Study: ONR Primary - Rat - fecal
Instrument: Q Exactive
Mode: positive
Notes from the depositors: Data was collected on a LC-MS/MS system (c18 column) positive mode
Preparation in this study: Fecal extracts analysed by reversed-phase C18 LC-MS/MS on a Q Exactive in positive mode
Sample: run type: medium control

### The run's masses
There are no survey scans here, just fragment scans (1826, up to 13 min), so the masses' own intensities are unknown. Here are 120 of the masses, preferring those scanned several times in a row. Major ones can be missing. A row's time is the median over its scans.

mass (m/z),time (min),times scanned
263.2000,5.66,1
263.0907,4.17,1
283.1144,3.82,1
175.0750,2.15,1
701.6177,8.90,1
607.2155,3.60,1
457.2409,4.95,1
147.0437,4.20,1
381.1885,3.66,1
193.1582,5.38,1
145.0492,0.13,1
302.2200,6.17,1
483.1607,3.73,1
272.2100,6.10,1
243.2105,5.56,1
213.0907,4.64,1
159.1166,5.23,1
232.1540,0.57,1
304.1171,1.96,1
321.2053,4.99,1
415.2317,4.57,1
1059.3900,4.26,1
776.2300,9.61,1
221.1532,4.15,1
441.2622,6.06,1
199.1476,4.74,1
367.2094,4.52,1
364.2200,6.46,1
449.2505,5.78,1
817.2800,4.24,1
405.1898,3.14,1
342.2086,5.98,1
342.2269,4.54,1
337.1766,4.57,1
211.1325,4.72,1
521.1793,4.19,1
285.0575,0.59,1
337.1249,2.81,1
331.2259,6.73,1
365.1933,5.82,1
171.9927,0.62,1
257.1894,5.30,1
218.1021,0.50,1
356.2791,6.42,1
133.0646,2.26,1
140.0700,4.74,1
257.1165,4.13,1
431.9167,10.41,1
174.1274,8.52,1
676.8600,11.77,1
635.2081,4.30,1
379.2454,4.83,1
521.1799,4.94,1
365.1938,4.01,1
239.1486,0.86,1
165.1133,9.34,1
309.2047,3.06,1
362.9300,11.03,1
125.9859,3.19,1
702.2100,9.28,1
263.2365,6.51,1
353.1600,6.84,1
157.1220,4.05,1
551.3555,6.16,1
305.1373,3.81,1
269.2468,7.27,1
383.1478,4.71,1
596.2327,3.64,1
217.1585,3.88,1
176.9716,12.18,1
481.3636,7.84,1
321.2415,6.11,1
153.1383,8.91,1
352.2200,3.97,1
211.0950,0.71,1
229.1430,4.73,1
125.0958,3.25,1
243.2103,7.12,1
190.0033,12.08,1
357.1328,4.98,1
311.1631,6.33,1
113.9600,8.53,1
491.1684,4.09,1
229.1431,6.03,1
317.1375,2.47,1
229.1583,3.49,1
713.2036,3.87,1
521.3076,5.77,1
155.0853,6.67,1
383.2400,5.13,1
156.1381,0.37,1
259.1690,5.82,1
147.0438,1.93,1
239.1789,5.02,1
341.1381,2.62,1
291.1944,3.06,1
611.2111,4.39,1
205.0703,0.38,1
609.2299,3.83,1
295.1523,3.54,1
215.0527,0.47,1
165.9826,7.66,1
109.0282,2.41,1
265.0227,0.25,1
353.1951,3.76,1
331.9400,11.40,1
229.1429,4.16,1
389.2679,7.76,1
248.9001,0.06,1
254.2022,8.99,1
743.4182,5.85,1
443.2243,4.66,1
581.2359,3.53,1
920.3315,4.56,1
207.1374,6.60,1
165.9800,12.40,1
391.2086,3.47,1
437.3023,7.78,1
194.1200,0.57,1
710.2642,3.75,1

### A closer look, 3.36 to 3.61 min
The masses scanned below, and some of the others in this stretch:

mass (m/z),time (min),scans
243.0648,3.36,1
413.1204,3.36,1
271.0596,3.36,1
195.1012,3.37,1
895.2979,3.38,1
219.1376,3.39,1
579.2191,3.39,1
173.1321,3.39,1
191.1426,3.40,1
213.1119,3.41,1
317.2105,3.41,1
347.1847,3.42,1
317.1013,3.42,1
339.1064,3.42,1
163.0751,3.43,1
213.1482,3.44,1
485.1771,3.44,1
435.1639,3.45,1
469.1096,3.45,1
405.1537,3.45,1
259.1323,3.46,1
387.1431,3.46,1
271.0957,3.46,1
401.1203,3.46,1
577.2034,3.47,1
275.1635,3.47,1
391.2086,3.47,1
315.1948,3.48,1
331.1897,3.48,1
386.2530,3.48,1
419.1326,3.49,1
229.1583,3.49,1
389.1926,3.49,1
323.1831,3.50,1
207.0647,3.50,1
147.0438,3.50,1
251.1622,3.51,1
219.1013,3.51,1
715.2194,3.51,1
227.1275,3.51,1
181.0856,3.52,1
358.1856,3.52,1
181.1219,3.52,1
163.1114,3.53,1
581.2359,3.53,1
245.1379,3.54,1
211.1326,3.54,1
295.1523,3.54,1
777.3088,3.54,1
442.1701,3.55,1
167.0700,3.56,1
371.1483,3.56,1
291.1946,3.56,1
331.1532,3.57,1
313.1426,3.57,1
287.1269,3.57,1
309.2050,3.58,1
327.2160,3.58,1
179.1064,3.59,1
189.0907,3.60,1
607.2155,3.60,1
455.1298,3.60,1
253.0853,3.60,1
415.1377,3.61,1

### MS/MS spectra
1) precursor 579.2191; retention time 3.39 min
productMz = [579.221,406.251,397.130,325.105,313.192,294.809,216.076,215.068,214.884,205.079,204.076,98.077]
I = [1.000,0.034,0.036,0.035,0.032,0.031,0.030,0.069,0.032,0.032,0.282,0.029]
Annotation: Tentative composition C30H36NaO10+. Estimated probability 0.59.
Candidates for C30H36O10 [M+Na]+, with the chance of each:
  COC1=CC2(C=CC1=O)C(CO)C(c1ccc(O)c(OC)c1)OC2C(CO)Oc1ccc(CCCO)cc1OC 17%
  not listed 83%
Annotated peaks:
  204.076 = C10H13NaO3+•
  215.068 = C11H12NaO3+
  216.076 = C11H13NaO3+•
  325.105 = C17H18NaO5+
  406.251 = C27H34O3+•
  579.221 = C30H36NaO10+ precursor

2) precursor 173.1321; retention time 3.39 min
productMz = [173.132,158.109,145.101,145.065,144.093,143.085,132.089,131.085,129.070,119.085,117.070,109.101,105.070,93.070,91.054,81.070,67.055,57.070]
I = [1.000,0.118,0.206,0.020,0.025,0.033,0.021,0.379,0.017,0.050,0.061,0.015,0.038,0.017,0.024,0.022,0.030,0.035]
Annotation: The ion is C13H17+. Estimated probability 1.00.
Annotated peaks:
  57.070 = C4H9+ loss of C9H8
  67.055 = C5H7+ loss of C8H10
  81.070 = C6H9+ loss of C7H8
  91.054 = C7H7+ loss of C6H10
  93.070 = C7H9+ loss of C6H8
  105.070 = C8H9+ loss of C5H8
  117.070 = C9H9+ loss of C4H8
  119.085 = C9H11+ loss of C4H6
  129.070 = C10H9+ loss of C3H8
  131.085 = C10H11+ loss of C3H6
  143.085 = C11H11+ loss of C2H6
  145.101 = C11H13+ loss of C2H4
  158.109 = C12H14+•
  173.132 = C13H17+ precursor

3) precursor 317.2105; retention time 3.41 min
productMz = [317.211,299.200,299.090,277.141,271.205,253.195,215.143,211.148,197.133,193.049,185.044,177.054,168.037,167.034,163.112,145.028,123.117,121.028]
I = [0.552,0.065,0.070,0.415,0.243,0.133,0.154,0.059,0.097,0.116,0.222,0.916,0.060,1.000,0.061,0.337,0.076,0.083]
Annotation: The ion is C20H29O3+. Estimated probability 0.96.
Annotated peaks:
  121.028 = C7H5O2+ loss of C13H24O
  123.117 = C9H15+ loss of C11H14O3
  145.028 = C9H5O2+ loss of C11H24O
  163.112 = C11H15O+ loss of C9H14O2
  177.054 = C10H9O3+ loss of C10H20
  197.133 = C15H17+ loss of C5H12O3
  211.148 = C16H19+ loss of C4H10O3
  215.143 = C15H19O+ loss of C5H10O2
  253.195 = C19H25+ loss of CH2O2 + H2O
  271.205 = C19H27O+ loss of CH2O2
  299.200 = C20H27O2+ loss of H2O
  317.211 = C20H29O3+ precursor

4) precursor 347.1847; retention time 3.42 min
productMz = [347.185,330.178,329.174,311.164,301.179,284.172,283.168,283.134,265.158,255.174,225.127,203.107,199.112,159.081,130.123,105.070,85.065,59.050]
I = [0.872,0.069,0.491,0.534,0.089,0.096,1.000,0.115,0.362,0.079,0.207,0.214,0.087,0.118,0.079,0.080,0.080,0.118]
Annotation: The ion is C20H27O5+. Estimated probability 1.00.
Annotated peaks:
  59.050 = C3H7O+
  85.065 = C5H9O+
  105.070 = C8H9+
  159.081 = C11H11O+ loss of C9H16O4
  199.112 = C14H15O+ loss of C6H12O4
  203.107 = C13H15O2+ loss of C7H12O3
  225.127 = C16H17O+ loss of C4H10O4
  255.174 = C18H23O+ loss of C2H4O4
  265.158 = C19H21O+
  283.134 = C18H19O3+
  283.168 = C19H23O2+ loss of CH2O2 + H2O
  301.179 = C19H25O3+ loss of CH2O2
  311.164 = C20H23O3+ loss of 2 H2O
  329.174 = C20H25O4+ loss of H2O
  347.185 = C20H27O5+ precursor

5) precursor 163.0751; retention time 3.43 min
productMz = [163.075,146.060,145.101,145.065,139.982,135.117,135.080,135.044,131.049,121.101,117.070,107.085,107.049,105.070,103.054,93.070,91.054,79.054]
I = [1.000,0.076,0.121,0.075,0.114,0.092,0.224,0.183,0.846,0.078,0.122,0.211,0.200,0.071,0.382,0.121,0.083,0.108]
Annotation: The ion is C10H11O2+. Estimated probability 1.00.
Annotated peaks:
  79.054 = C6H7+ loss of C4H4O2
  91.054 = C7H7+ loss of C3H4O2
  93.070 = C7H9+ loss of C3H2O2
  103.054 = C8H7+ loss of C2H4O2
  105.070 = C8H9+ loss of C2H2O2
  107.049 = C7H7O+ loss of C3H4O
  107.085 = C8H11+ loss of C2O2
  117.070 = C9H9+ loss of CH2O2
  131.049 = C9H7O+ loss of CH4O
  135.044 = C8H7O2+ loss of C2H4
  135.080 = C9H11O+ loss of CO
  145.065 = C10H9O+ loss of H2O
  163.075 = C10H11O2+ precursor

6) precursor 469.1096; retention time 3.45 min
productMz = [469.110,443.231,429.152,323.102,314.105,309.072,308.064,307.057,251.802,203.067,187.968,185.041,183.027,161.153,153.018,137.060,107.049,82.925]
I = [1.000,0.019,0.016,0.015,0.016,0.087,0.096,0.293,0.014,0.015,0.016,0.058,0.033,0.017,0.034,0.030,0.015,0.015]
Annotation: Ion C22H22NaO10+, likely [M+Na]+ of C22H22O10; structure open. Estimated probability 0.76.
Annotated peaks:
  107.049 = C7H7O+
  137.060 = C8H9O2+
  153.018 = C7H5O4+
  183.027 = C6H8NaO5+
  185.041 = C6H10NaO5+
  203.067 = C10H12NaO3+
  307.057 = C16H12NaO5+ loss of C6H10O5
  469.110 = C22H22NaO10+ precursor

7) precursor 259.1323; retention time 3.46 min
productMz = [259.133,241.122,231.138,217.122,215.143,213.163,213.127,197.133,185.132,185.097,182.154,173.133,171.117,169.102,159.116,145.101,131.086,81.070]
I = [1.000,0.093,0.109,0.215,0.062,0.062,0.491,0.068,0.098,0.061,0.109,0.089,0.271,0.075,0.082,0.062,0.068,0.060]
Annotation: The ion is C16H19O3+. Estimated probability 0.99.
Annotated peaks:
  81.070 = C6H9+ loss of C10H10O3
  131.086 = C10H11+ loss of C6H8O3
  145.101 = C11H13+ loss of C5H6O3
  159.116 = C12H15+ loss of C4H4O3
  169.102 = C13H13+ loss of C3H6O3
  171.117 = C13H15+ loss of C3H4O3
  173.133 = C13H17+ loss of C3H2O3
  185.097 = C13H13O+ loss of C3H6O2
  185.132 = C14H17+ loss of C2H2O3
  197.133 = C15H17+ loss of CH2O3
  213.127 = C15H17O+ loss of CH2O2
  215.143 = C15H19O+ loss of CO2
  217.122 = C14H17O2+ loss of C2H2O
  231.138 = C15H19O2+ loss of CO
  241.122 = C16H17O2+ loss of H2O
  259.133 = C16H19O3+ precursor

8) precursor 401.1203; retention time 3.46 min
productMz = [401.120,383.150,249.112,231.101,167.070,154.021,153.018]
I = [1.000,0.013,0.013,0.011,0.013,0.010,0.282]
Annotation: Tentative composition C19H22NaO8+. Estimated probability 0.71.
Annotated peaks:
  153.018 = C7H5O4+
  167.070 = C9H11O3+
  249.112 = C14H17O4+ loss of C5H5NaO4
  401.120 = C19H22NaO8+ precursor

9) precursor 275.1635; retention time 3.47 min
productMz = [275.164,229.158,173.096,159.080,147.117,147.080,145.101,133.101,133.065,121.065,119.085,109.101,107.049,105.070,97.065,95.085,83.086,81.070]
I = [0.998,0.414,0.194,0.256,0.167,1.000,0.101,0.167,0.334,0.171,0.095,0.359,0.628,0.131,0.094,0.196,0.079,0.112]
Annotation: The ion is C17H23O3+. Estimated probability 1.00.
Annotated peaks:
  81.070 = C6H9+ loss of C11H14O3
  83.086 = C6H11+ loss of C11H12O3
  95.085 = C7H11+ loss of C10H12O3
  97.065 = C6H9O+ loss of C11H14O2
  105.070 = C8H9+ loss of C9H14O3
  107.049 = C7H7O+ loss of C10H16O2
  109.101 = C8H13+ loss of C9H10O3
  119.085 = C9H11+ loss of C8H12O3
  121.065 = C8H9O+ loss of C9H14O2
  133.065 = C9H9O+ loss of C8H14O2
  133.101 = C10H13+ loss of C7H10O3
  145.101 = C11H13+ loss of C6H10O3
  147.080 = C10H11O+ loss of C7H12O2
  147.117 = C11H15+ loss of C6H8O3
  159.080 = C11H11O+ loss of C6H12O2
  173.096 = C12H13O+ loss of C5H10O2
  229.158 = C16H21O+ loss of CH2O2
  275.164 = C17H23O3+ precursor

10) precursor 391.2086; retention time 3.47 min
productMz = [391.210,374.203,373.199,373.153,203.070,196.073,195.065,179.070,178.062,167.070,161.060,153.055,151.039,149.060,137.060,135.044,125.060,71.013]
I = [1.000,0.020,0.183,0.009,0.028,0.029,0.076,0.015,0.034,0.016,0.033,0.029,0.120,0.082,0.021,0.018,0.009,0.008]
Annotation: Tentative composition C20H32NaO6+. Estimated probability 0.64.
Annotated peaks:
  71.013 = C3H3O2+
  125.060 = C7H9O2+
  135.044 = C8H7O2+
  137.060 = C8H9O2+
  149.060 = C9H9O2+
  151.039 = C8H7O3+
  153.055 = C8H9O3+
  161.060 = C10H9O2+
  167.070 = C9H11O3+
  178.062 = C10H10O3+•
  179.070 = C10H11O3+
  195.065 = C10H11O4+ loss of C10H21NaO2
  196.073 = C10H12O4+•
  203.070 = C12H11O3+
  373.199 = C20H30NaO5+ loss of H2O
  391.210 = C20H32NaO6+ precursor

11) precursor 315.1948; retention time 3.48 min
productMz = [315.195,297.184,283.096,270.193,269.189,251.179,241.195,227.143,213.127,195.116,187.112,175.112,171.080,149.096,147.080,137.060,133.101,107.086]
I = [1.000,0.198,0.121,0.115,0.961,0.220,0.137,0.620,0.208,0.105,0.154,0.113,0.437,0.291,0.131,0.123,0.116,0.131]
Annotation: Level 3: related to the [M+H-H2O]+ ion of 7-hydroxy-1,4a-dimethyl-9-oxo-7-propan-2-yl-2,3,4,4b,5,6,10,10a-octahydrophenanthrene-1-carboxylic acid, CC(C)C1(O)C=C2C(=O)CC3C(C)(C(=O)O)CCCC3(C)C2CC1, with -H2 (-2.0157 Da). Ion formula C20H27O3+. The formula is firmer than the structure.
Annotated peaks:
  107.086 = C8H11+
  133.101 = C10H13+ loss of C10H14O3
  137.060 = C8H9O2+ loss of C12H18O
  147.080 = C10H11O+ loss of C10H16O2
  149.096 = C10H13O+ loss of C10H14O2
  175.112 = C12H15O+ loss of C8H12O2
  187.112 = C13H15O+ loss of C7H12O2
  195.116 = C15H15+ loss of C5H12O3
  213.127 = C15H17O+ loss of C5H10O2
  227.143 = C16H19O+ loss of C4H8O2
  241.195 = C18H25+ loss of C2H2O3
  251.179 = C19H23+ loss of CH2O2 + H2O
  269.189 = C19H25O+ loss of CH2O2
  297.184 = C20H25O2+ loss of H2O
  315.195 = C20H27O3+ precursor

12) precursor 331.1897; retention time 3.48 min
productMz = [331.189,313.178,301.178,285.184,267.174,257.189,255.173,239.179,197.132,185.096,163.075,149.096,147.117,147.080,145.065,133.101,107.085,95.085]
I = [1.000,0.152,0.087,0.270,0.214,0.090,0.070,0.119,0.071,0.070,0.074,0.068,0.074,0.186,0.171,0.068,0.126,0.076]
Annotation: The ion is C20H27O4+. Estimated probability 1.00.
Annotated peaks:
  95.085 = C7H11+
  107.085 = C8H11+
  133.101 = C10H13+ loss of C10H14O4
  145.065 = C10H9O+ loss of C10H18O3
  147.080 = C10H11O+ loss of C10H16O3
  147.117 = C11H15+ loss of C9H12O4
  149.096 = C10H13O+ loss of C10H14O3
  163.075 = C10H11O2+ loss of C10H16O2
  185.096 = C13H13O+ loss of C7H14O3
  197.132 = C15H17+ loss of C5H10O4
  239.179 = C18H23+ loss of C2H4O4
  257.189 = C18H25O+ loss of C2H2O3
  267.174 = C19H23O+ loss of CH2O2 + H2O
  285.184 = C19H25O2+ loss of CH2O2
  331.189 = C20H27O4+ precursor

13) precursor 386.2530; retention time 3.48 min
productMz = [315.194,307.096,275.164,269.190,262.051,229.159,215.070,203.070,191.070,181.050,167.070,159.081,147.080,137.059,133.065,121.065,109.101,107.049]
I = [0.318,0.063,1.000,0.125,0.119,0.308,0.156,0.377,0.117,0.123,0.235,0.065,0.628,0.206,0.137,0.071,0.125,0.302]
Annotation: Ion C20H36NO6+, likely [M+NH4]+ of C20H32O6; structure open. Estimated probability 0.77.
Annotated peaks:
  107.049 = C7H7O+
  109.101 = C8H13+
  121.065 = C8H9O+
  133.065 = C9H9O+
  137.059 = C8H9O2+
  147.080 = C10H11O+
  159.081 = C11H11O+
  167.070 = C9H11O3+
  181.050 = C9H9O4+
  191.070 = C11H11O3+
  203.070 = C12H11O3+
  269.190 = C19H25O+
  275.164 = C17H23O3+

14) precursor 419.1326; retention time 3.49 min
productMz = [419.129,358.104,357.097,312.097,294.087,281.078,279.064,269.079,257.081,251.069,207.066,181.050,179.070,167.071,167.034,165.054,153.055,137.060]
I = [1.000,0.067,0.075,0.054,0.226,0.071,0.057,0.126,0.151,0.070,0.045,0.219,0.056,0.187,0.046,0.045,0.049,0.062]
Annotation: Mass differences fit C6H10O5 to 257.081. Low-mass fragments fit 167.071 C9H11O3+, 137.060 C8H9O2+. No formula scored well. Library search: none.

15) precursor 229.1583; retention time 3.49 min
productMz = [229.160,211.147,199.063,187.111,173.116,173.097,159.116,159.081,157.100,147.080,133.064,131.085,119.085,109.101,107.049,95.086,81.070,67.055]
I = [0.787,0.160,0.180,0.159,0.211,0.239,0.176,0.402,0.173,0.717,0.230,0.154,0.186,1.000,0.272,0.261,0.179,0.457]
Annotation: The ion is C16H21O+. Estimated probability 1.00.
Annotated peaks:
  67.055 = C5H7+ loss of C11H14O
  81.070 = C6H9+ loss of C10H12O
  95.086 = C7H11+ loss of C9H10O
  107.049 = C7H7O+ loss of C9H14
  109.101 = C8H13+ loss of C8H8O
  119.085 = C9H11+ loss of C7H10O
  131.085 = C10H11+ loss of C6H10O
  133.064 = C9H9O+ loss of C7H12
  147.080 = C10H11O+ loss of C6H10
  157.100 = C12H13+ loss of C4H8O
  159.081 = C11H11O+ loss of C5H10
  159.116 = C12H15+ loss of C4H6O
  173.097 = C12H13O+ loss of C4H8
  187.111 = C13H15O+ loss of C3H6
  229.160 = C16H21O+ precursor

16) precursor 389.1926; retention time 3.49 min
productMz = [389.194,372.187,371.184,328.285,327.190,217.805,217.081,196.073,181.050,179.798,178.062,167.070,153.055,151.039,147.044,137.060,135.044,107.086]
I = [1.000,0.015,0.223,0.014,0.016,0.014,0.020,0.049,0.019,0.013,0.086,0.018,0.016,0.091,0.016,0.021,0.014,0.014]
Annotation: Tentative composition C20H30NaO6+. Estimated probability 0.76.
Candidates for C20H30O6 [M+Na]+, with the chance of each:
  C=C1C2CCC3C45COC(O)(C(O)C4C(C)(C)CCC5O)C3(C1O)C2O 13%
  not listed 87%
Annotated peaks:
  107.086 = C8H11+
  135.044 = C8H7O2+
  137.060 = C8H9O2+
  147.044 = C9H7O2+
  151.039 = C8H7O3+
  153.055 = C8H9O3+
  167.070 = C9H11O3+
  178.062 = C10H10O3+•
  181.050 = C9H9O4+
  196.073 = C10H12O4+•
  371.184 = C20H28NaO5+ loss of H2O
  389.194 = C20H30NaO6+ precursor

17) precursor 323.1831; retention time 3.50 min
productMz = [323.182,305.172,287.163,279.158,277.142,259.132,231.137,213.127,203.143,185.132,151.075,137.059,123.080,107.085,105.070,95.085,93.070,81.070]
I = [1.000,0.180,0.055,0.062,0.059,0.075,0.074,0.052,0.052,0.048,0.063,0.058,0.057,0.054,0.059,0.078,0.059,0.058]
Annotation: Mass differences fit H2O to 305.172, 2 H2O to 287.163, C2H6O to 277.142. Low-mass fragments fit 123.080 C8H11O+, 107.085 C8H11+, 105.070 C8H9+, 95.085 C7H11+, 93.070 C7H9+, 81.070 C6H9+. No formula scored well. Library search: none.

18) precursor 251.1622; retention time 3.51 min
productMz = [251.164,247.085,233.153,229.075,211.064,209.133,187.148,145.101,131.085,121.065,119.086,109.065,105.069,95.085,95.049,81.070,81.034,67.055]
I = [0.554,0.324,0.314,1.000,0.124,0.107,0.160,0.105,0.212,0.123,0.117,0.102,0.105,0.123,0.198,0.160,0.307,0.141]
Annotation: Low-mass fragments fit 131.085 C10H11+, 121.065 C8H9O+, 109.065 C7H9O+, 105.069 C8H9+, 95.085 C7H11+, 95.049 C6H7O+, 81.070 C6H9+, 67.055 C5H7+. No formula scored well. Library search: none.

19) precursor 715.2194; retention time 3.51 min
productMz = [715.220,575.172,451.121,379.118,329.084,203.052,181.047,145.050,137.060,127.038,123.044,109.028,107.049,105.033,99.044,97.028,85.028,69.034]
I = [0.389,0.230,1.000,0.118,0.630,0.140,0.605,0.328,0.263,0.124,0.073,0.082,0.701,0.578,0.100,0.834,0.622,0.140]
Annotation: Low-mass fragments fit 145.050 C6H9O4+, 137.060 C8H9O2+, 123.044 C7H7O2+, 109.028 C6H5O2+, 107.049 C7H7O+, 99.044 C5H7O2+, 97.028 C5H5O2+, 85.028 C4H5O2+, 69.034 C4H5O+. Formula candidates: C33H40NaO16+, score 0.50. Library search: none.

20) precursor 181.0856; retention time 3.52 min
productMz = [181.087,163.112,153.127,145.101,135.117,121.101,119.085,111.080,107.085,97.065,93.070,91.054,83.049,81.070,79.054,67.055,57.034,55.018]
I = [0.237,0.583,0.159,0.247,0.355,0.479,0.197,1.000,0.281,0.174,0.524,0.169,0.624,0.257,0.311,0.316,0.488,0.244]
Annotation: The ion is C10H13O3+. Estimated probability 0.99.
Annotated peaks:
  55.018 = C3H3O+ loss of C7H10O2
  57.034 = C3H5O+ loss of C7H8O2
  67.055 = C5H7+ loss of C5H6O3
  79.054 = C6H7+ loss of C4H6O3
  81.070 = C6H9+ loss of C4H4O3
  83.049 = C5H7O+ loss of C5H6O2
  91.054 = C7H7+ loss of C3H6O3
  93.070 = C7H9+ loss of C3H4O3
  97.065 = C6H9O+ loss of C4H4O2
  107.085 = C8H11+ loss of C2H2O3
  111.080 = C7H11O+ loss of C3H2O2
  119.085 = C9H11+ loss of CH2O3
  181.087 = C10H13O3+ precursor

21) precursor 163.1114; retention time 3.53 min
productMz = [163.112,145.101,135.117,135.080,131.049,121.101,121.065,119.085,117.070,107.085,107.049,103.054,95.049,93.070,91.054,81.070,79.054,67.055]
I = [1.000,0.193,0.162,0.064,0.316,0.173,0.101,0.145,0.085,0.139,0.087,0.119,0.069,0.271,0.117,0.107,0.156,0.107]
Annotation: The ion is C11H15O+. Estimated probability 1.00.
Annotated peaks:
  67.055 = C5H7+ loss of C6H8O
  79.054 = C6H7+ loss of C5H8O
  81.070 = C6H9+ loss of C5H6O
  91.054 = C7H7+ loss of C4H8O
  93.070 = C7H9+ loss of C4H6O
  95.049 = C6H7O+ loss of C5H8
  103.054 = C8H7+ loss of C3H8O
  107.049 = C7H7O+ loss of C4H8
  107.085 = C8H11+ loss of C3H4O
  117.070 = C9H9+ loss of C2H6O
  119.085 = C9H11+ loss of C2H4O
  121.065 = C8H9O+ loss of C3H6
  121.101 = C9H13+ loss of C2H2O
  135.080 = C9H11O+ loss of C2H4
  135.117 = C10H15+ loss of CO
  145.101 = C11H13+ loss of H2O
  163.112 = C11H15O+ precursor

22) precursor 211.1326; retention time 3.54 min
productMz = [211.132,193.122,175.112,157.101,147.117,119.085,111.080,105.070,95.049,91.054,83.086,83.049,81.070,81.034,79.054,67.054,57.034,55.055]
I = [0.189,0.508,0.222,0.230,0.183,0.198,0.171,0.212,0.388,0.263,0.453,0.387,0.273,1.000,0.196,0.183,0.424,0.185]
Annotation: The ion is C12H19O3+. Estimated probability 1.00.
Candidates for C12H18O3 [M+H]+, with the chance of each:
  2-furan-octanoic acid, O=C(O)CCCCCCCc1ccco1 29%
  not listed 71%
Annotated peaks:
  55.055 = C4H7+ loss of C8H12O3
  57.034 = C3H5O+ loss of C9H14O2
  67.054 = C5H7+ loss of C7H12O3
  79.054 = C6H7+ loss of C6H12O3
  81.034 = C5H5O+ loss of C7H14O2
  81.070 = C6H9+ loss of C6H10O3
  83.049 = C5H7O+ loss of C7H12O2
  83.086 = C6H11+ loss of C6H8O3
  91.054 = C7H7+ loss of C5H12O3
  95.049 = C6H7O+ loss of C6H12O2
  105.070 = C8H9+ loss of C4H10O3
  111.080 = C7H11O+ loss of C5H8O2
  119.085 = C9H11+ loss of C3H8O3
  147.117 = C11H15+ loss of CH2O2 + H2O
  157.101 = C12H13+ loss of 3 H2O
  175.112 = C12H15O+ loss of 2 H2O
  193.122 = C12H17O2+ loss of H2O
  211.132 = C12H19O3+ precursor

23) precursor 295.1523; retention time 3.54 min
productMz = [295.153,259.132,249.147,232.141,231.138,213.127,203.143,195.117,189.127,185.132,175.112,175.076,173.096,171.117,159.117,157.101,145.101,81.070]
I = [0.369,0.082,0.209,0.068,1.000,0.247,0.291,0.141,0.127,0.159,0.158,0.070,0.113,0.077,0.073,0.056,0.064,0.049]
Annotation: Ion C16H23O5+, likely [M+H]+ of C16H22O5; structure open. A better scan would help confirm this. Estimated probability 0.76.
Candidates for C16H22O5 [M+H]+, with the chance of each:
  CC1=C(C=O)OC2OC3(C)CCC4C(C)CCC1C24OO3 19%
  CC=C1C(=O)OC2OC3(C)CCC4C(C)CCC1C24OO3 5%
  CC1CCC2C(C)C(=O)OC3OC4(C)CCC1C32C(=O)O4 4%
  CC1=C2CC(O)C(C)(O)C2C(C)C2C(C)C(=O)OC2C1=O 3%
  not listed 69%
Annotated peaks:
  81.070 = C6H9+
  145.101 = C11H13+ loss of C5H10O5
  157.101 = C12H13+ loss of C4H10O5
  159.117 = C12H15+ loss of C4H8O5
  171.117 = C13H15+ loss of C3H8O5
  173.096 = C12H13O+ loss of C4H10O4
  175.076 = C11H11O2+ loss of C5H12O3
  175.112 = C12H15O+ loss of C4H8O4
  185.132 = C14H17+ loss of C2H6O5
  189.127 = C13H17O+ loss of C3H6O4
  195.117 = C15H15+
  203.143 = C14H19O+ loss of C2H4O4
  213.127 = C15H17O+
  231.138 = C15H19O2+ loss of CH2O2 + H2O
  249.147 = C15H21O3+ loss of CH2O2
  259.132 = C16H19O3+ loss of 2 H2O
  295.153 = C16H23O5+ precursor

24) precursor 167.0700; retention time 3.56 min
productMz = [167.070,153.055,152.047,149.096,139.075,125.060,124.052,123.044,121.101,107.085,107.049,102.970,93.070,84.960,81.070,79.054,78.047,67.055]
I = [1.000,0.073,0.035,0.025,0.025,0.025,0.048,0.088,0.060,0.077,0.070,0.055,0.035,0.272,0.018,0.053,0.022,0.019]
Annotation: The ion is C9H11O3+. Estimated probability 0.99.
Candidates, with the chance of each:
  COc1cc(CO)cc(OC)c1O as [M+H-H2O]+ 6%
  2,4-Dimethoxybenzaldehyde, COc1ccc(C=O)c(OC)c1 as [M+H]+ 4%
  not listed 90%
Annotated peaks:
  67.055 = C5H7+ loss of C4H4O3
  79.054 = C6H7+ loss of C3H4O3
  81.070 = C6H9+ loss of C3H2O3
  93.070 = C7H9+ loss of C2H2O3
  107.049 = C7H7O+ loss of C2H4O2
  123.044 = C7H7O2+ loss of C2H4O
  124.052 = C7H8O2+•
  125.060 = C7H9O2+ loss of C2H2O
  139.075 = C8H11O2+ loss of CO
  152.047 = C8H8O3+•
  153.055 = C8H9O3+ loss of CH2
  167.070 = C9H11O3+ precursor

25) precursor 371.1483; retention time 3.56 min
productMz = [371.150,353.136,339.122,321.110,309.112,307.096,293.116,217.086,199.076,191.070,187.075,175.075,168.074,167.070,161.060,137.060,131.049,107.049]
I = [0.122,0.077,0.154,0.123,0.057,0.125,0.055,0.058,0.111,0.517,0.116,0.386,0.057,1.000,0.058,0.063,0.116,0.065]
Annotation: Tentative composition C21H23O6+. Estimated probability 0.81.
Annotated peaks:
  107.049 = C7H7O+
  131.049 = C9H7O+
  137.060 = C8H9O2+
  161.060 = C10H9O2+
  167.070 = C9H11O3+
  175.075 = C11H11O2+ loss of C10H12O4
  187.075 = C12H11O2+ loss of C9H12O4
  191.070 = C11H11O3+ loss of C10H12O3
  199.076 = C13H11O2+ loss of C8H12O4
  217.086 = C13H13O3+ loss of C8H10O3
  293.116 = C19H17O3+ loss of C2H6O3
  307.096 = C19H15O4+
  309.112 = C19H17O4+ loss of C2H6O2
  339.122 = C20H19O5+ loss of CH4O
  371.150 = C21H23O6+ precursor

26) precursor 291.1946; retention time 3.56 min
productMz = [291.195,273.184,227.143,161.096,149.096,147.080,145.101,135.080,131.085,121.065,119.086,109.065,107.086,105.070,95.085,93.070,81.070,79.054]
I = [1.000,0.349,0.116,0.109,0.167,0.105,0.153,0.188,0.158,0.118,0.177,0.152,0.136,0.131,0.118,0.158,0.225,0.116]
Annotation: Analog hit: FA 18:2;O3 | [M+H-2H2O]+ | delta -2.0157 | -H2. That gives C18H27O3+. The formula is firmer than the structure.
Annotated peaks:
  79.054 = C6H7+
  81.070 = C6H9+
  93.070 = C7H9+ loss of C11H18O3
  95.085 = C7H11+ loss of C11H16O3
  105.070 = C8H9+ loss of C10H18O3
  107.086 = C8H11+ loss of C10H16O3
  109.065 = C7H9O+ loss of C11H18O2
  119.086 = C9H11+ loss of C9H16O3
  121.065 = C8H9O+ loss of C10H18O2
  131.085 = C10H11+ loss of C8H16O3
  135.080 = C9H11O+ loss of C9H16O2
  145.101 = C11H13+ loss of C7H14O3
  147.080 = C10H11O+ loss of C8H16O2
  149.096 = C10H13O+ loss of C8H14O2
  161.096 = C11H13O+ loss of C7H14O2
  273.184 = C18H25O2+ loss of H2O
  291.195 = C18H27O3+ precursor

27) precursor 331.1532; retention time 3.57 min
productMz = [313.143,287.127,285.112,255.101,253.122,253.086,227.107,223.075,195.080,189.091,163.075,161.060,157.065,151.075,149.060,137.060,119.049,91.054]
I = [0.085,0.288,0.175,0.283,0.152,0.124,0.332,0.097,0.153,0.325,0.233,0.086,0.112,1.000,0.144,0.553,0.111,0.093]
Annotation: The ion is C19H23O5+. Estimated probability 1.00.
Annotated peaks:
  91.054 = C7H7+
  119.049 = C8H7O+
  137.060 = C8H9O2+ loss of C11H14O3
  149.060 = C9H9O2+ loss of C10H14O3
  151.075 = C9H11O2+ loss of C10H12O3
  157.065 = C11H9O+ loss of C8H14O4
  161.060 = C10H9O2+ loss of C9H14O3
  163.075 = C10H11O2+ loss of C9H12O3
  189.091 = C12H13O2+ loss of C7H10O3
  195.080 = C14H11O+ loss of C5H12O4
  227.107 = C15H15O2+ loss of C4H8O3
  253.086 = C16H13O3+
  253.122 = C17H17O2+ loss of C2H6O3
  255.101 = C16H15O3+ loss of C3H8O2
  285.112 = C17H17O4+ loss of C2H6O
  287.127 = C17H19O4+ loss of C2H4O
  313.143 = C19H21O4+ loss of H2O

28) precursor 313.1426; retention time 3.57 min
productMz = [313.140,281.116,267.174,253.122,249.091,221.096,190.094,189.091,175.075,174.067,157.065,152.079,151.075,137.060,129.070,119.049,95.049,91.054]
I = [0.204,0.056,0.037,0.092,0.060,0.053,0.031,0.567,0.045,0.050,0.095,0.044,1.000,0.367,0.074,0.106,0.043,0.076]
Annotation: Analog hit: 1-(4-hydroxy-3-methoxyphenyl)-6-methoxy-2,3-dimethyl-3,4-dihydro-1H-naphthalene-2,7-diol | COc1cc(C2c3cc(O)c(OC)cc3CC(C)C2(C)O)ccc1O | [M+H-H2O]+ | delta -14.0157 | -CH2. Ion formula C19H21O4+. Treat the relationship as a lead only.
Annotated peaks:
  91.054 = C7H7+
  119.049 = C8H7O+ loss of C11H14O3
  129.070 = C10H9+ loss of C9H12O4
  137.060 = C8H9O2+ loss of C11H12O2
  151.075 = C9H11O2+ loss of C10H10O2
  157.065 = C11H9O+ loss of C8H12O3
  175.075 = C11H11O2+ loss of C8H10O2
  189.091 = C12H13O2+ loss of C7H8O2
  313.140 = C19H21O4+ precursor

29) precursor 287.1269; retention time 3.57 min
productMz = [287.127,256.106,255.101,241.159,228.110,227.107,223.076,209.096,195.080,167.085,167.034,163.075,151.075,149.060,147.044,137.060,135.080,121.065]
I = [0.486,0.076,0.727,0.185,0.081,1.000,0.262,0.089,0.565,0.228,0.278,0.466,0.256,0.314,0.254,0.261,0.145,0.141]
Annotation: The ion is C17H19O4+. Estimated probability 1.00. Class: Stilbenes.
Annotated peaks:
  121.065 = C8H9O+ loss of C9H10O3
  135.080 = C9H11O+ loss of C8H8O3
  137.060 = C8H9O2+ loss of C9H10O2
  147.044 = C9H7O2+ loss of C8H12O2
  149.060 = C9H9O2+ loss of C8H10O2
  151.075 = C9H11O2+ loss of C8H8O2
  163.075 = C10H11O2+ loss of C7H8O2
  167.034 = C8H7O4+ loss of C9H12
  167.085 = C13H11+ loss of C4H8O4
  195.080 = C14H11O+ loss of C3H8O3
  209.096 = C15H13O+ loss of C2H6O3
  223.076 = C15H11O2+
  227.107 = C15H15O2+ loss of C2H4O2
  255.101 = C16H15O3+ loss of CH4O
  287.127 = C17H19O4+ precursor

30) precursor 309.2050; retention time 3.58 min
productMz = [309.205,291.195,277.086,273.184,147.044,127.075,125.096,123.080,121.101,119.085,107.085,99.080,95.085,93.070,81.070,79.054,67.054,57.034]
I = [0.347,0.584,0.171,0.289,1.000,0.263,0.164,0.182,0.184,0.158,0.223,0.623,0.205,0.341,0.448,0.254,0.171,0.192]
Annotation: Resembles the [M+H-H2O]+ spectrum of FA 18:3;O2 (m/z 293.2111); the precursor differs by +O. Ion formula C18H29O4+. The formula is firmer than the structure.
Annotated peaks:
  57.034 = C3H5O+
  67.054 = C5H7+
  79.054 = C6H7+
  81.070 = C6H9+
  93.070 = C7H9+
  95.085 = C7H11+
  99.080 = C6H11O+
  107.085 = C8H11+
  119.085 = C9H11+ loss of C9H18O4
  121.101 = C9H13+ loss of C9H16O4
  123.080 = C8H11O+ loss of C10H18O3
  125.096 = C8H13O+ loss of C10H16O3
  127.075 = C7H11O2+ loss of C11H18O2
  291.195 = C18H27O3+ loss of H2O
  309.205 = C18H29O4+ precursor

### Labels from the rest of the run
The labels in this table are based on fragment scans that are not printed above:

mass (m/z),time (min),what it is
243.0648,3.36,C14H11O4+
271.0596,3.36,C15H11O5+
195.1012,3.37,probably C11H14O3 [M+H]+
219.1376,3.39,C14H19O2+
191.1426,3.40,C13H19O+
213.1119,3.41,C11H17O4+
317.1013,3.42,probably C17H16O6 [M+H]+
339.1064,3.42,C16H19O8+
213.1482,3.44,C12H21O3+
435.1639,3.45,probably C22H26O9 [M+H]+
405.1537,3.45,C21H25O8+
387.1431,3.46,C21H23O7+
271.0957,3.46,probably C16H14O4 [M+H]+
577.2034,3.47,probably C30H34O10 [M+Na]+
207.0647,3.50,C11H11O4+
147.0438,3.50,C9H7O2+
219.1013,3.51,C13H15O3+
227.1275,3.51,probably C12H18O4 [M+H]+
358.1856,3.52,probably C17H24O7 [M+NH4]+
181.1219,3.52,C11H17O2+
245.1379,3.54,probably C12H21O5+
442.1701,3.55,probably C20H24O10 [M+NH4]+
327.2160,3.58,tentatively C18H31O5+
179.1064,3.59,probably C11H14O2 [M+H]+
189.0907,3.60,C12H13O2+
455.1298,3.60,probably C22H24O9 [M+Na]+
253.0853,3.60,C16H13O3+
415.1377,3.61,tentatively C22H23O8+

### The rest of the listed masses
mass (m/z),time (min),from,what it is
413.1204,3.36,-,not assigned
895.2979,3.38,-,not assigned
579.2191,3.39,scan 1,tentatively C30H36NaO10+
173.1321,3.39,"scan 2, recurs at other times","C13H17+ (perhaps background, or a peak's tail)"
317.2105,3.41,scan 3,C20H29O3+
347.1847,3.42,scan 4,C20H27O5+
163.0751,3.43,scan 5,C10H11O2+
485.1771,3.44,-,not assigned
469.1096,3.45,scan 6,probably C22H22O10 [M+Na]+
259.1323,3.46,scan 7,C16H19O3+
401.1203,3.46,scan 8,tentatively C19H22NaO8+
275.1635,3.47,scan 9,C17H23O3+
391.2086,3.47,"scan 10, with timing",probably [M+Na]+ of the molecule that gives 386.2530 (C20H32O6)
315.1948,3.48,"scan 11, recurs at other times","C20H27O3+ (perhaps background, or a peak's tail)"
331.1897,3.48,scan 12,C20H27O4+
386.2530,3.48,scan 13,probably C20H32O6 [M+NH4]+
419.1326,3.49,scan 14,not assigned
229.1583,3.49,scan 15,C16H21O+
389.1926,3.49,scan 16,tentatively C20H30NaO6+
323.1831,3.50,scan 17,not assigned
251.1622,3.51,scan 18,not assigned
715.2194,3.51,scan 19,not assigned
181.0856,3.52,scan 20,C10H13O3+
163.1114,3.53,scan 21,C11H15O+
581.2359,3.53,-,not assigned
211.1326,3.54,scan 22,C12H19O3+
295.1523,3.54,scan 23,probably C16H22O5 [M+H]+
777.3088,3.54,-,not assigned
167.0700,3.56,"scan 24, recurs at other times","C9H11O3+ (perhaps background, or a peak's tail)"
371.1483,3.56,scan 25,tentatively C21H23O6+
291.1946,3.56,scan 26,C18H27O3+
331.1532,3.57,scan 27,C19H23O5+
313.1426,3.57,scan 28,C19H21O4+
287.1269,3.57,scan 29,C17H19O4+
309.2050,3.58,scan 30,C18H29O4+
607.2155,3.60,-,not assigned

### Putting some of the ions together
- At 3.48 min, 2 masses probably come from one molecule, C20H32O6: 386.2530 [M+NH4]+ and 391.2086 [M+Na]+.